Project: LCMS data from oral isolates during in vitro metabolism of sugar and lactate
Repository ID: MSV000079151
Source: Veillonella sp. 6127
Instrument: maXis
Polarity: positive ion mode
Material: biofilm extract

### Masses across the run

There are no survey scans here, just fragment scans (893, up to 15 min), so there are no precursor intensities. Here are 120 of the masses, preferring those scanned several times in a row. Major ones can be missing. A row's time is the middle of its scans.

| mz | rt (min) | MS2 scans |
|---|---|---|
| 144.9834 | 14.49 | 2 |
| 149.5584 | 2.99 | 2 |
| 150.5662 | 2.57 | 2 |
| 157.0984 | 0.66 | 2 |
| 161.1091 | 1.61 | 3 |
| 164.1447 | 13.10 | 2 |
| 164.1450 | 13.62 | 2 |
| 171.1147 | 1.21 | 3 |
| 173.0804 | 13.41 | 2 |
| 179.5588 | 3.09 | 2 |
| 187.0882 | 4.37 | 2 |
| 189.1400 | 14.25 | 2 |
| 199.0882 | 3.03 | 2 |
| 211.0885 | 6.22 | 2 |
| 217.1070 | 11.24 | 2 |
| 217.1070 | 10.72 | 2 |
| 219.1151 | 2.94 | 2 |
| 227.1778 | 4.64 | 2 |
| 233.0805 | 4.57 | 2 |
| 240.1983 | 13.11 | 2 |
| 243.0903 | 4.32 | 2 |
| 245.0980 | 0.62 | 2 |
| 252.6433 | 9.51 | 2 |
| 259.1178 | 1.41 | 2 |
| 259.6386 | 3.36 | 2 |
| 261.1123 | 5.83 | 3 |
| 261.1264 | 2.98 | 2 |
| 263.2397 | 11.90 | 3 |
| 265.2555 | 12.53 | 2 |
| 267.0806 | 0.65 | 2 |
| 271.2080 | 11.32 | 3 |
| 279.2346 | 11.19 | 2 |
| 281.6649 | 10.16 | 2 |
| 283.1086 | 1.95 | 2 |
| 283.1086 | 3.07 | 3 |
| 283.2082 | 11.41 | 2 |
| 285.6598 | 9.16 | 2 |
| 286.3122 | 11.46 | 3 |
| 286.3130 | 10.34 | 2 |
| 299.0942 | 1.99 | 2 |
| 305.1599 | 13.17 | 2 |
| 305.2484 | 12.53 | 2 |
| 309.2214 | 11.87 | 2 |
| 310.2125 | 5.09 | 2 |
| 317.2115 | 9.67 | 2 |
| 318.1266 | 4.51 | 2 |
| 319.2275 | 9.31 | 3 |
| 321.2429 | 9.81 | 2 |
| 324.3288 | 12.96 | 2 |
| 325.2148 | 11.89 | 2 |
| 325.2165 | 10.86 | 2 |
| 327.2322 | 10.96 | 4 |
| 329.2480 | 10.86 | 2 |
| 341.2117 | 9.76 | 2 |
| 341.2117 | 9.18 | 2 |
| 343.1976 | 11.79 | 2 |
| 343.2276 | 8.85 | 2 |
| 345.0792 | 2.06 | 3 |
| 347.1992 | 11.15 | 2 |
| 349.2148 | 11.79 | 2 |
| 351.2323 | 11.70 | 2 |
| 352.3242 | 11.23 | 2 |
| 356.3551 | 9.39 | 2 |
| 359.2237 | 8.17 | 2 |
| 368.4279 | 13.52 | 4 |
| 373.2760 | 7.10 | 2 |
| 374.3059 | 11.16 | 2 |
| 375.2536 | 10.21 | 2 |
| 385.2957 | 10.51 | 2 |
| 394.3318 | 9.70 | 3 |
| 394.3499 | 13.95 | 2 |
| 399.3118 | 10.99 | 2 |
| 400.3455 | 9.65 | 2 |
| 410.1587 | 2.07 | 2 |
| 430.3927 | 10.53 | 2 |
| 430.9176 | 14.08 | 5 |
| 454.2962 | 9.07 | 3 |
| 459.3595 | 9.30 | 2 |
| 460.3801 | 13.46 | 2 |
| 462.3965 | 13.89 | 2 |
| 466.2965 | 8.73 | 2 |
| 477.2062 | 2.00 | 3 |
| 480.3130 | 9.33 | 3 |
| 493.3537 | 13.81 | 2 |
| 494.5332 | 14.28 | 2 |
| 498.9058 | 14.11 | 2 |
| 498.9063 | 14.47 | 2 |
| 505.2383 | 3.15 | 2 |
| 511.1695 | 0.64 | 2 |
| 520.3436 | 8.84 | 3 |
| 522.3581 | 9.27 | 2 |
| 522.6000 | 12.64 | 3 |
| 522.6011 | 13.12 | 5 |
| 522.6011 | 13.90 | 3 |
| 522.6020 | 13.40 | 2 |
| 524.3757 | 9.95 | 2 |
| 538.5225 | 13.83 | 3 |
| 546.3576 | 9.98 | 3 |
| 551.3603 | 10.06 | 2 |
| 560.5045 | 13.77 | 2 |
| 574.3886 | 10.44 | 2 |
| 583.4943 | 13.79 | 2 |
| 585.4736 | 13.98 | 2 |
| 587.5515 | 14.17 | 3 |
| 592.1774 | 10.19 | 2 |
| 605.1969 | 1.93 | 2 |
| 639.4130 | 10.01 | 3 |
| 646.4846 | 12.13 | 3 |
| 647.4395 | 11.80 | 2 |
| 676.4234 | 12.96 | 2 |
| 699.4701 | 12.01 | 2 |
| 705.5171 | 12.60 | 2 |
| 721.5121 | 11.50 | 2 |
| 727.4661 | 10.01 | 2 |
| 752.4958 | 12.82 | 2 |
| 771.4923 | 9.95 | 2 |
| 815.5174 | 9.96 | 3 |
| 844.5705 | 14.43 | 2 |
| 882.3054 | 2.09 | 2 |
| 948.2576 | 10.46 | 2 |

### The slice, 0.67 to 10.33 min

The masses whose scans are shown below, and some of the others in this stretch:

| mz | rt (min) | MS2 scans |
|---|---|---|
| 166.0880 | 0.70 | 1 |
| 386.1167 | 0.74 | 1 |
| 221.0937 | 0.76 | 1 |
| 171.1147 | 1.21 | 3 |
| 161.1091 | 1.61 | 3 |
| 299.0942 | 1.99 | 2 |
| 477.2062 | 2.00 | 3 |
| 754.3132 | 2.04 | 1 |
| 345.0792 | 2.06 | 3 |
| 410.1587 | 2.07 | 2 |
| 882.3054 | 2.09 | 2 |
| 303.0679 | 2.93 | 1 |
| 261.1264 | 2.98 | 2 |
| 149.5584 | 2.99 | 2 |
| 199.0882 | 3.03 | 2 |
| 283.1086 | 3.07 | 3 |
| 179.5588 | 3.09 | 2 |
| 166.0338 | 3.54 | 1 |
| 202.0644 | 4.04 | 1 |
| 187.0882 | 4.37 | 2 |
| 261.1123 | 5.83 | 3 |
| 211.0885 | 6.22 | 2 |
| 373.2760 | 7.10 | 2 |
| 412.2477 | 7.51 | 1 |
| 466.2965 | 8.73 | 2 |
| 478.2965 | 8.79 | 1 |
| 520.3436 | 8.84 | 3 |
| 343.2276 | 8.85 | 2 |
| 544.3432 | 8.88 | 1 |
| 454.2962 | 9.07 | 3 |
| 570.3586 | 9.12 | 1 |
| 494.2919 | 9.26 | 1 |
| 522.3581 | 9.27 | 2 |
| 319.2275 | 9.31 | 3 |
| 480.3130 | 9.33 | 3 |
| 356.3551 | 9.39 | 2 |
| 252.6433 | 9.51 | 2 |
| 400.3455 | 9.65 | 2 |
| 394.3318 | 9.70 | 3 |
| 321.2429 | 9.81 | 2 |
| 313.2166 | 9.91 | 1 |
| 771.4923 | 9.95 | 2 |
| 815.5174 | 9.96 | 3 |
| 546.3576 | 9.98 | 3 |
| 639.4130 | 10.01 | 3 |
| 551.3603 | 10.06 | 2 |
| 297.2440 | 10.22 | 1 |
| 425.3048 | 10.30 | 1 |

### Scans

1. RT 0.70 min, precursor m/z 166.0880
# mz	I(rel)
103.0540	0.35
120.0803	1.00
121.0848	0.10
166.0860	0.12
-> C9H11NO2, seen as [M+H]+. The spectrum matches Phenylalanine, NC(Cc1ccccc1)C(=O)O (MSI level 2). Compound class: Carboxylic acids and derivatives.
Assigned peaks:
  166.0860 C9H12NO2+ (precursor)
  120.0803 C8H10N+ (CH2O2 lost)
  103.0540 C8H7+ (CH5NO2 lost)

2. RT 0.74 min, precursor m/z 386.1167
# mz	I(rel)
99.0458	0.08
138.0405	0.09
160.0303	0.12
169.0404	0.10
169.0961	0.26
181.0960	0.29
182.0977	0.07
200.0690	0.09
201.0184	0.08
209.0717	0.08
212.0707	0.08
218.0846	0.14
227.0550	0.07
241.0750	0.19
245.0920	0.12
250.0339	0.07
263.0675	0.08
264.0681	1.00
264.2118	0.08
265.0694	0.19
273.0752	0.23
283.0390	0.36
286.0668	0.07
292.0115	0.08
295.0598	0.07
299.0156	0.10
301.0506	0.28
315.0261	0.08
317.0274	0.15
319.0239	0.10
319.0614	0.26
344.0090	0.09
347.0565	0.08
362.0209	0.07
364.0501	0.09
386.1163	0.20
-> Candidate ion formulas, none certain: C19H20N3O4S+, score 0.25.

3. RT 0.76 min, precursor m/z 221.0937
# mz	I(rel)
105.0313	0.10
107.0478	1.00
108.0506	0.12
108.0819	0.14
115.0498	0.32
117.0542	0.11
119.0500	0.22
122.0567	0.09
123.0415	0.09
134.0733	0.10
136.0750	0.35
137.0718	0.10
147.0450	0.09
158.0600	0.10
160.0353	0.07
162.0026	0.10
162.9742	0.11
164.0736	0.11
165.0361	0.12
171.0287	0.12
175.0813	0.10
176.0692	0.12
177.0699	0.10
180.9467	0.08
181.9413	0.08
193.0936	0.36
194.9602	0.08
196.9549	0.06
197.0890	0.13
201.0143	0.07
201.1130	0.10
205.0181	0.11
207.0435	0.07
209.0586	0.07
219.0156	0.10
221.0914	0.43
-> Best ion formula, uncertain: C11H13N2O3+. Confidence 0.82.
Candidates for C11H12N2O3 [M+H]+, with the chance of each:
  O=C1CNC(=O)C(Cc2ccc(O)cc2)N1 0.31
  not listed 0.69
Assigned peaks:
  221.0914 C11H13N2O3+ (precursor)
  176.0692 C10H10NO2+ (CH3NO lost)
  158.0600 C10H8NO+ (CH5NO2 lost)
  147.0450 C9H7O2+ (C2H6N2O lost)
  137.0718 C7H9N2O+ (C4H4O2 lost)
  136.0750 C8H10NO+ (C3H3NO2 lost)
  119.0500 C8H7O+ (C3H6N2O2 lost)
  117.0542 C5H9O3+ (C6H4N2 lost)
  115.0498 C4H7N2O2+ (C7H6O lost)
  108.0819 C7H10N+ (C4H3NO3 lost)
  107.0478 C7H7O+ (C4H6N2O2 lost)

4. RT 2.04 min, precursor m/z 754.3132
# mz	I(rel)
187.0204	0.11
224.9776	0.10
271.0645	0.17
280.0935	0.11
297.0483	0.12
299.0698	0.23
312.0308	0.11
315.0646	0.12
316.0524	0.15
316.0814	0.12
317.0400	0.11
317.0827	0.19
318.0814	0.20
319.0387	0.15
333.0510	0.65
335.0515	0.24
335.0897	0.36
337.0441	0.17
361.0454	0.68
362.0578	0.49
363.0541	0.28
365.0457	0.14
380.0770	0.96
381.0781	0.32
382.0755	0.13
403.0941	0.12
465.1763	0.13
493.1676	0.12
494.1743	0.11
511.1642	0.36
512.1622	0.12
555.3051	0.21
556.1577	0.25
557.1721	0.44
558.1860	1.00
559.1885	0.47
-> Candidate ion formulas, none certain: C32H52NO19+, score 0.09.

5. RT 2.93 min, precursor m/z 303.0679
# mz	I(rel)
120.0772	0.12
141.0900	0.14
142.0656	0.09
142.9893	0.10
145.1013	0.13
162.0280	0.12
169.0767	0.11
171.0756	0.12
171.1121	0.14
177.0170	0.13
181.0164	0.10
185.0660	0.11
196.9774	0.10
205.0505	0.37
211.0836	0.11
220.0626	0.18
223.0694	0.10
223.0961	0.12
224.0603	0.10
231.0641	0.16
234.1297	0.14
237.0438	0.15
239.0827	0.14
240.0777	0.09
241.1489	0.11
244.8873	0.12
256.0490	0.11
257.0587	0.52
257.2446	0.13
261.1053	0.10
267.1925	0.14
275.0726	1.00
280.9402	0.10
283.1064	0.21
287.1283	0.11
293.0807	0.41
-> Neutral losses: CO to 275.0726, CH2O2 to 257.0587.

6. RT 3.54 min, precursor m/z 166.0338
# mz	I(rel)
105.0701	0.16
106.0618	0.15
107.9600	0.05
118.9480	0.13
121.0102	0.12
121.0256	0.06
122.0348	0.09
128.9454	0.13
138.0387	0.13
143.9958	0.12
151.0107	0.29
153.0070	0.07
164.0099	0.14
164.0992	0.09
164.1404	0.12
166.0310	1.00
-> Neutral losses: CO to 138.0387, CH3NO to 121.0102.

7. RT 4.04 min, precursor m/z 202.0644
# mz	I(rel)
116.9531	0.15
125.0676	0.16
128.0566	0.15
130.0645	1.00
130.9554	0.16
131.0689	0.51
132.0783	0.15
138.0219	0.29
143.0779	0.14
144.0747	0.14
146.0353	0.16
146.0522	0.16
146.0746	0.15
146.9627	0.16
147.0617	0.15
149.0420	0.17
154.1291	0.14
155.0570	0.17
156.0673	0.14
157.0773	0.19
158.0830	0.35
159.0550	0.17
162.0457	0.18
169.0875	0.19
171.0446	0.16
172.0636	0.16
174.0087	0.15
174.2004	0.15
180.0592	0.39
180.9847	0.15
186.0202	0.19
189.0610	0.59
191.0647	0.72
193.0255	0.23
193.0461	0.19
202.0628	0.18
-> Small ions: 144.0747 C5H10N3O2+.

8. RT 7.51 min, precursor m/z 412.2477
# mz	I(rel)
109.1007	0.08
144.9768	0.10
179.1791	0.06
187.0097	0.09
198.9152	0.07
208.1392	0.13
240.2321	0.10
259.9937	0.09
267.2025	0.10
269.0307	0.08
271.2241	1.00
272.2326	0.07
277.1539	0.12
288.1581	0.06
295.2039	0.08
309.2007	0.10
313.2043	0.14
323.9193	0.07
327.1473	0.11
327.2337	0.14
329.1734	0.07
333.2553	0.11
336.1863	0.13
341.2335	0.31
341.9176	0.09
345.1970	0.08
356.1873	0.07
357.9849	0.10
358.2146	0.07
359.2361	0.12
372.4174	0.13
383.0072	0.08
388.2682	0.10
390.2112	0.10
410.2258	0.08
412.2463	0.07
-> lysophosphatidylethanolamine; LPE 13:0; C18H38NO7P; [M+H]+.
Assigned peaks:
  412.2463 C18H39NO7P+ (precursor)
  358.2146 C18H33NO4P+ (3 H2O lost)
  329.1734 C13H30O7P+ (C5H9N lost)
  295.2039 C14H32O4P+ (C4H7NO3 lost)
  288.1581 C10H27NO6P+ (C8H12O lost)
  277.1539 C13H26O4P+ (C5H13NO3 lost)
  271.2241 C16H31O3+ (C2H8NO4P lost)
  240.2321 C15H30NO+ (C3H9O6P lost)
  179.1791 C13H23+
  109.1007 C8H13+

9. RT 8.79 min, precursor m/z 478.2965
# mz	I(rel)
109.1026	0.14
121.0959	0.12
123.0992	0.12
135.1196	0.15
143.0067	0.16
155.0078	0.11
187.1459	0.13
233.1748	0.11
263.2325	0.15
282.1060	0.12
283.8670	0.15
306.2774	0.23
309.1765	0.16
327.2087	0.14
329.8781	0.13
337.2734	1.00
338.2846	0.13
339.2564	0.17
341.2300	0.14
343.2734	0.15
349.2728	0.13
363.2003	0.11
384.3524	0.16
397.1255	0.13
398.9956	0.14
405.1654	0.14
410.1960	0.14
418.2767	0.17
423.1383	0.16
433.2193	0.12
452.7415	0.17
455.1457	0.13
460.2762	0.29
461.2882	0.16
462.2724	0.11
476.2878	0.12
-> [M+H]+ of LPE 18:2, C23H44NO7P (rule-based lipid annotation). Double-bond position and branching are not determined.
Assigned peaks:
  460.2762 C23H43NO6P+ (H2O lost)
  349.2728 C22H37O3+
  338.2846 C17H41NO3P+ (C6H4O4 lost)
  337.2734 C21H37O3+ (C2H8NO4P lost)
  327.2087 C18H32O3P+ (C5H13NO4 lost)
  306.2774 C20H36NO+ (C3H9O6P lost)
  233.1748 C12H25O4+
  187.1459 C14H19+
  109.1026 C8H13+

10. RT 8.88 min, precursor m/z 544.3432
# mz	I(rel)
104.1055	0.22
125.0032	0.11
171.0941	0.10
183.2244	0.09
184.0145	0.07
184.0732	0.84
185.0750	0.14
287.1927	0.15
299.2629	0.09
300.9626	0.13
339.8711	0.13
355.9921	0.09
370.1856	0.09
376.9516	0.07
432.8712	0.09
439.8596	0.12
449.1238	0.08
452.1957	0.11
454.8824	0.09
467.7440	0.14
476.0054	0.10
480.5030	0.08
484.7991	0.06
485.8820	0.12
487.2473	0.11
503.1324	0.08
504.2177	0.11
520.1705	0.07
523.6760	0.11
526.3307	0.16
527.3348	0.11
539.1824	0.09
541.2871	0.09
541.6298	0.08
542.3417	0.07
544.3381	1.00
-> [M+H]+ of LPC 20:4, C28H50NO7P (rule-based lipid annotation).
Assigned peaks:
  544.3381 C28H51NO7P+ (precursor)
  526.3307 C28H49NO6P+ (H2O lost)
  184.0145 C7H7NO3P+
  104.1055 C5H14NO+

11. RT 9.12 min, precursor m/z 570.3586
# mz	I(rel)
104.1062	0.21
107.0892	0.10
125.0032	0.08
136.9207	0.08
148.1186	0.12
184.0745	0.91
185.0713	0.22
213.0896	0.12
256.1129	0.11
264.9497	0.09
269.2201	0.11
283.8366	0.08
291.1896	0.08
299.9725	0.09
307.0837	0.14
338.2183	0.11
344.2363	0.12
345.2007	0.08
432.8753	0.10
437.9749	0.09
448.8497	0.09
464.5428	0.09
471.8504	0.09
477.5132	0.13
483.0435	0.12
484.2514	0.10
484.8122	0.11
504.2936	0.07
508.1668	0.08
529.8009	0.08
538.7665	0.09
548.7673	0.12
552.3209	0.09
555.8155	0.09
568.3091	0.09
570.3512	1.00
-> Level 3: LPC 22:5 | C30H52NO7P | [M+H]+.
Assigned peaks:
  570.3512 C30H53NO7P+ (precursor)
  345.2007 C14H34O7P+
  344.2363 C18H35NO3P+
  256.1129 C19H14N+
  104.1062 C5H14NO+

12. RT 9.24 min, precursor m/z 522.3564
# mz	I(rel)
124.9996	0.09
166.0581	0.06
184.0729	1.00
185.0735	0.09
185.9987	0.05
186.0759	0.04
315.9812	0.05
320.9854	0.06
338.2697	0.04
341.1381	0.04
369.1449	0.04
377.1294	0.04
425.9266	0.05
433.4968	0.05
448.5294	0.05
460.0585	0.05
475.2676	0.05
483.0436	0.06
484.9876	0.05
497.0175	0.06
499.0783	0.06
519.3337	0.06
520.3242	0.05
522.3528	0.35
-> Ion formula C26H53NO7P+; adduct and structure open. Confidence 0.98. Likely class: Glycerophospholipids.
Assigned peaks:
  522.3528 C26H53NO7P+ (precursor)
  338.2697 C20H36NO3+
  184.0729 C5H15NO4P+
  124.9996 C2H6O4P+

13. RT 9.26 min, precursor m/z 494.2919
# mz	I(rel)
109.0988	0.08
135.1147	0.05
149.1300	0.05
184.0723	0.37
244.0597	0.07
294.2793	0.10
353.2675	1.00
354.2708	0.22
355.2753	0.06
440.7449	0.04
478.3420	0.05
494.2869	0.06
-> Ion formula C23H45NO8P+; adduct and structure open. Confidence 0.99. Likely class: Glycerophospholipids.
Assigned peaks:
  494.2869 C23H45NO8P+ (precursor)
  353.2675 C21H37O4+ (C2H8NO4P lost)
  294.2793 C19H36NO+
  184.0723 C5H15NO4P+
  135.1147 C10H15+

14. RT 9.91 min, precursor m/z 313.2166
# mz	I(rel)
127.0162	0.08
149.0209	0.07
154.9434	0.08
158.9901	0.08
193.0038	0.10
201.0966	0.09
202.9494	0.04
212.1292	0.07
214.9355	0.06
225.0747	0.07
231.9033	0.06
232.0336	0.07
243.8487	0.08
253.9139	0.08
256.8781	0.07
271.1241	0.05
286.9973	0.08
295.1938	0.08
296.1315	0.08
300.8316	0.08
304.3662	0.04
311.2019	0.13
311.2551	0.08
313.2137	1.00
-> Best ion formula, uncertain: C19H30NaO2+. Another ion of the same compound would help confirm this.

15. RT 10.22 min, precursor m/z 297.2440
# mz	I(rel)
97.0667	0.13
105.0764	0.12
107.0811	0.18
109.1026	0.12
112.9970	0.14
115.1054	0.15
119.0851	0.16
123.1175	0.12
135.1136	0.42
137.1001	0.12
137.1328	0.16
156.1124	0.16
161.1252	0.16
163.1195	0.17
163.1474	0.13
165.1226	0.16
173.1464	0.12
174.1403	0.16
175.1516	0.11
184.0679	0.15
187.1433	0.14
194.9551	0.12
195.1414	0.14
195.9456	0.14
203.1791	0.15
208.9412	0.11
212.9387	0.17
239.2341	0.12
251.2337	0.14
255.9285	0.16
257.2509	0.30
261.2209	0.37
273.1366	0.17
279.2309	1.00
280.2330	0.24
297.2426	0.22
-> Ion formula C18H33O3+; adduct and structure open. Much of the strong signal is not assigned to this ion.

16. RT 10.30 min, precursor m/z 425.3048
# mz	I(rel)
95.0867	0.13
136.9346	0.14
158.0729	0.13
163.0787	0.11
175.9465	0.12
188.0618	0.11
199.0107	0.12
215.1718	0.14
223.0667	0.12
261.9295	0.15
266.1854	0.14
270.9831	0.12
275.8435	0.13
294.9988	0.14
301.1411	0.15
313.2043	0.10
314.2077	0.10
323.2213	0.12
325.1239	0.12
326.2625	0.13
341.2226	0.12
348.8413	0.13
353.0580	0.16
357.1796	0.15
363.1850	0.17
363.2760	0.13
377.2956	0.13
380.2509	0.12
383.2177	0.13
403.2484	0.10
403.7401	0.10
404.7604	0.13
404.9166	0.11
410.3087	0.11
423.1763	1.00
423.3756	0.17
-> Neutral losses: CH4S to 377.2956. Small ions: 95.0867 C7H11+.

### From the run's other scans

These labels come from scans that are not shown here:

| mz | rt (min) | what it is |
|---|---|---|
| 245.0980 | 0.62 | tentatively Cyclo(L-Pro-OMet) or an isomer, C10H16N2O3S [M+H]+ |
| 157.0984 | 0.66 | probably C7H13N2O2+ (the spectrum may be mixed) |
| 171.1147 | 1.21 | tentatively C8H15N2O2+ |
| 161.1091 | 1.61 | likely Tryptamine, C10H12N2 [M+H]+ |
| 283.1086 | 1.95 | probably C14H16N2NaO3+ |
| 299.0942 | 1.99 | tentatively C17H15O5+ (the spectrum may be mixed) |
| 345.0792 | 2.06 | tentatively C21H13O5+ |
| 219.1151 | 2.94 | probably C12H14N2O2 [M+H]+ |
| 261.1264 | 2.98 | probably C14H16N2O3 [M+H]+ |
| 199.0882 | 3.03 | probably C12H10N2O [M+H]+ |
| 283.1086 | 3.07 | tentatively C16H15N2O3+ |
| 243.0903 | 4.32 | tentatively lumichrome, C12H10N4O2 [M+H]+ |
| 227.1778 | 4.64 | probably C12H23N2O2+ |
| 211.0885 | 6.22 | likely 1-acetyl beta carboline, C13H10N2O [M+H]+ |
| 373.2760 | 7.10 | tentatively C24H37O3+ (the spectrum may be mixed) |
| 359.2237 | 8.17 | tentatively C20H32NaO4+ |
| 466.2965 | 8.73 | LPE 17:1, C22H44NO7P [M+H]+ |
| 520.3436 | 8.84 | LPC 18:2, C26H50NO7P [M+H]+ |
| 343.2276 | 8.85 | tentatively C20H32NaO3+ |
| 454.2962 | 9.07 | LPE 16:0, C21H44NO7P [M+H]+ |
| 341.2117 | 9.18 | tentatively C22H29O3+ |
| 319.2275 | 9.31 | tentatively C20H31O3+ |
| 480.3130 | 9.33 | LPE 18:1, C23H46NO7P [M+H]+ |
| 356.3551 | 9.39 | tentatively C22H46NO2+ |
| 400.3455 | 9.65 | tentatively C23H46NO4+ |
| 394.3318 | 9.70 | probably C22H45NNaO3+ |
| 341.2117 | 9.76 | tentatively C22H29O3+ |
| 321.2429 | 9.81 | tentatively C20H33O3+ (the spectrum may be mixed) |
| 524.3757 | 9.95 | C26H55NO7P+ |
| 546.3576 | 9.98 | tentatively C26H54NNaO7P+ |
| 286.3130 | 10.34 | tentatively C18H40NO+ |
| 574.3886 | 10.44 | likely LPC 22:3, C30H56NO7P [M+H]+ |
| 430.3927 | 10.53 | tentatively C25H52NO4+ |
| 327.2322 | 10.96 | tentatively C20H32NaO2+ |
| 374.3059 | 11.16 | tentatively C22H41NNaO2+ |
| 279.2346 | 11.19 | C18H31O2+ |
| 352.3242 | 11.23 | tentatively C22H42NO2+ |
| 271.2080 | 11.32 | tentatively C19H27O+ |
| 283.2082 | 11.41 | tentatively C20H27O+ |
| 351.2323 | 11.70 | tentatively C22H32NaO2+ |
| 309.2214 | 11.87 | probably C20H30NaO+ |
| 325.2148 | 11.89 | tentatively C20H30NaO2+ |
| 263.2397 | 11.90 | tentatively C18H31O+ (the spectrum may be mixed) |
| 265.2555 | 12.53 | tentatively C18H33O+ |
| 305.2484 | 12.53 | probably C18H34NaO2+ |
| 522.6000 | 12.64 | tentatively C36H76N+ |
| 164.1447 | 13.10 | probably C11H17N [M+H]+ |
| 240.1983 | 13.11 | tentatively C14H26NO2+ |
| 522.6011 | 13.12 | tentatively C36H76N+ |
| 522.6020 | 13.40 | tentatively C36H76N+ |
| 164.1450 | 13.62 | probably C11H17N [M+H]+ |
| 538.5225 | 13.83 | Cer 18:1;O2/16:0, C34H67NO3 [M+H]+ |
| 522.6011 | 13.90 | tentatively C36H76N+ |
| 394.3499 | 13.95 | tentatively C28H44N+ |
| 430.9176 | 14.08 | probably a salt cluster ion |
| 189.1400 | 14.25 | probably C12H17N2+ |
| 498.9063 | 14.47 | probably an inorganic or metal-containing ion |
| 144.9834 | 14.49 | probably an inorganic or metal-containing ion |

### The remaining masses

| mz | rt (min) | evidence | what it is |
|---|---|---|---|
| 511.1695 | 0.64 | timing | probably [2M+Na]+ of the molecule that gives 245.0980 (tentatively Cyclo(L-Pro-OMet) or an isomer) |
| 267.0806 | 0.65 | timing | probably [M+Na]+ of the molecule that gives 245.0980 (tentatively Cyclo(L-Pro-OMet) or an isomer) |
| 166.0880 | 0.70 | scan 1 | putatively Phenylalanine, C9H11NO2 [M+H]+ |
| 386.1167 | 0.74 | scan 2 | no label |
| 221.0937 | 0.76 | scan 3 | tentatively C11H13N2O3+ |
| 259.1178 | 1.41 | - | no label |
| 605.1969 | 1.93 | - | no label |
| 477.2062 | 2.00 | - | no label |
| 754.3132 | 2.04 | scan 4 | no label |
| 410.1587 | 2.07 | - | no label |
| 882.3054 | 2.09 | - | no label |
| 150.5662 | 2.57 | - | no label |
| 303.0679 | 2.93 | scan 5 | no label |
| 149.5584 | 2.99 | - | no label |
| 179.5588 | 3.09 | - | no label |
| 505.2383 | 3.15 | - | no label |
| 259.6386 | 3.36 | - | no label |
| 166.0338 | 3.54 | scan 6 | no label |
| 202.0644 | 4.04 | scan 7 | no label |
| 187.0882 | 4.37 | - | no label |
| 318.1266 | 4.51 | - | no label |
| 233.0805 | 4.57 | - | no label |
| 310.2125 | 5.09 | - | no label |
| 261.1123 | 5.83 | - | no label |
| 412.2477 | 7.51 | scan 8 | LPE 13:0, C18H38NO7P [M+H]+ |
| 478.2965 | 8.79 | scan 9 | LPE 18:2, C23H44NO7P [M+H]+ |
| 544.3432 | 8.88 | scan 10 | LPC 20:4, C28H50NO7P [M+H]+ |
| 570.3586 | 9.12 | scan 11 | LPC 22:5, C30H52NO7P [M+H]+ |
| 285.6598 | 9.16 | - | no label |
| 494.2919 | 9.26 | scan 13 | C23H45NO8P+ |
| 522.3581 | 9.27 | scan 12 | C26H53NO7P+ |
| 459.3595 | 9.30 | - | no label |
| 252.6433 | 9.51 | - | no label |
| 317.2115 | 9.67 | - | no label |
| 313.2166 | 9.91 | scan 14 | tentatively C19H30NaO2+ |
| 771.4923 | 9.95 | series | likely a PEG-type polymer or detergent, in a series 44.026 Da apart in neutral mass |
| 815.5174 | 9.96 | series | likely a PEG-type polymer or detergent, in a series 44.026 Da apart in neutral mass |
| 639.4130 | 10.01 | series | likely a PEG-type polymer or detergent, in a series 44.026 Da apart in neutral mass |
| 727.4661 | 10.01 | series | likely a PEG-type polymer or detergent, in a series 44.026 Da apart in neutral mass |
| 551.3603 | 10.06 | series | likely a PEG-type polymer or detergent, in a series 44.026 Da apart in neutral mass |
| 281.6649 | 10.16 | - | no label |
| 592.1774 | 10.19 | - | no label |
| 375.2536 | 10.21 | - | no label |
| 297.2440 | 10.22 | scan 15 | probably C18H33O3+ (the spectrum may be mixed) |
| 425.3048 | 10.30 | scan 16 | no label |
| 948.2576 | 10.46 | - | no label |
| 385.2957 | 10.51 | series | likely a PEG-type polymer or detergent, in a series 44.026 Da apart in neutral mass |
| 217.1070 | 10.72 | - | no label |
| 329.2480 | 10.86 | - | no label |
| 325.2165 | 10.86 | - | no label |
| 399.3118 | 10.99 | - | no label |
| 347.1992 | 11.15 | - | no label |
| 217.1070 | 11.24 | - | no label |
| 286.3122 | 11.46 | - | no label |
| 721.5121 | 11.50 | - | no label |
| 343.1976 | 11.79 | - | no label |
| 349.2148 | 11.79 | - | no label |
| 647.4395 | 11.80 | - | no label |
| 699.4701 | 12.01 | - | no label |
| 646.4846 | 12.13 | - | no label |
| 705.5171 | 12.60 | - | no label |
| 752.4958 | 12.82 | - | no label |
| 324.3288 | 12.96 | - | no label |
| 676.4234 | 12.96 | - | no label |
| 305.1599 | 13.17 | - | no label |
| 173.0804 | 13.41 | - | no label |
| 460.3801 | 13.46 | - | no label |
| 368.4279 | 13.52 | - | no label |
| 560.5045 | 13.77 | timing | probably [M+Na]+ of the molecule that gives 538.5225 (Cer 18:1;O2/16:0) |
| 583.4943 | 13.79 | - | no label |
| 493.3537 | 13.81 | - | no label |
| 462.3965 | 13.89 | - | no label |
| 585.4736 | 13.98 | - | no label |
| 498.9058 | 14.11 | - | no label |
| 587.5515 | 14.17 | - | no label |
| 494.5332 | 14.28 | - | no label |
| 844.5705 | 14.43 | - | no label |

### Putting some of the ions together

- At 0.62 min, 3 masses probably come from one molecule, tentatively Cyclo(L-Pro-OMet) or an isomer (C10H16N2O3S): 245.0980 [M+H]+, 267.0806 [M+Na]+ and 511.1695 [2M+Na]+.
- At 13.83 min, 2 masses probably come from one molecule, Cer 18:1;O2/16:0 (C34H67NO3): 538.5225 [M+H]+ and 560.5045 [M+Na]+.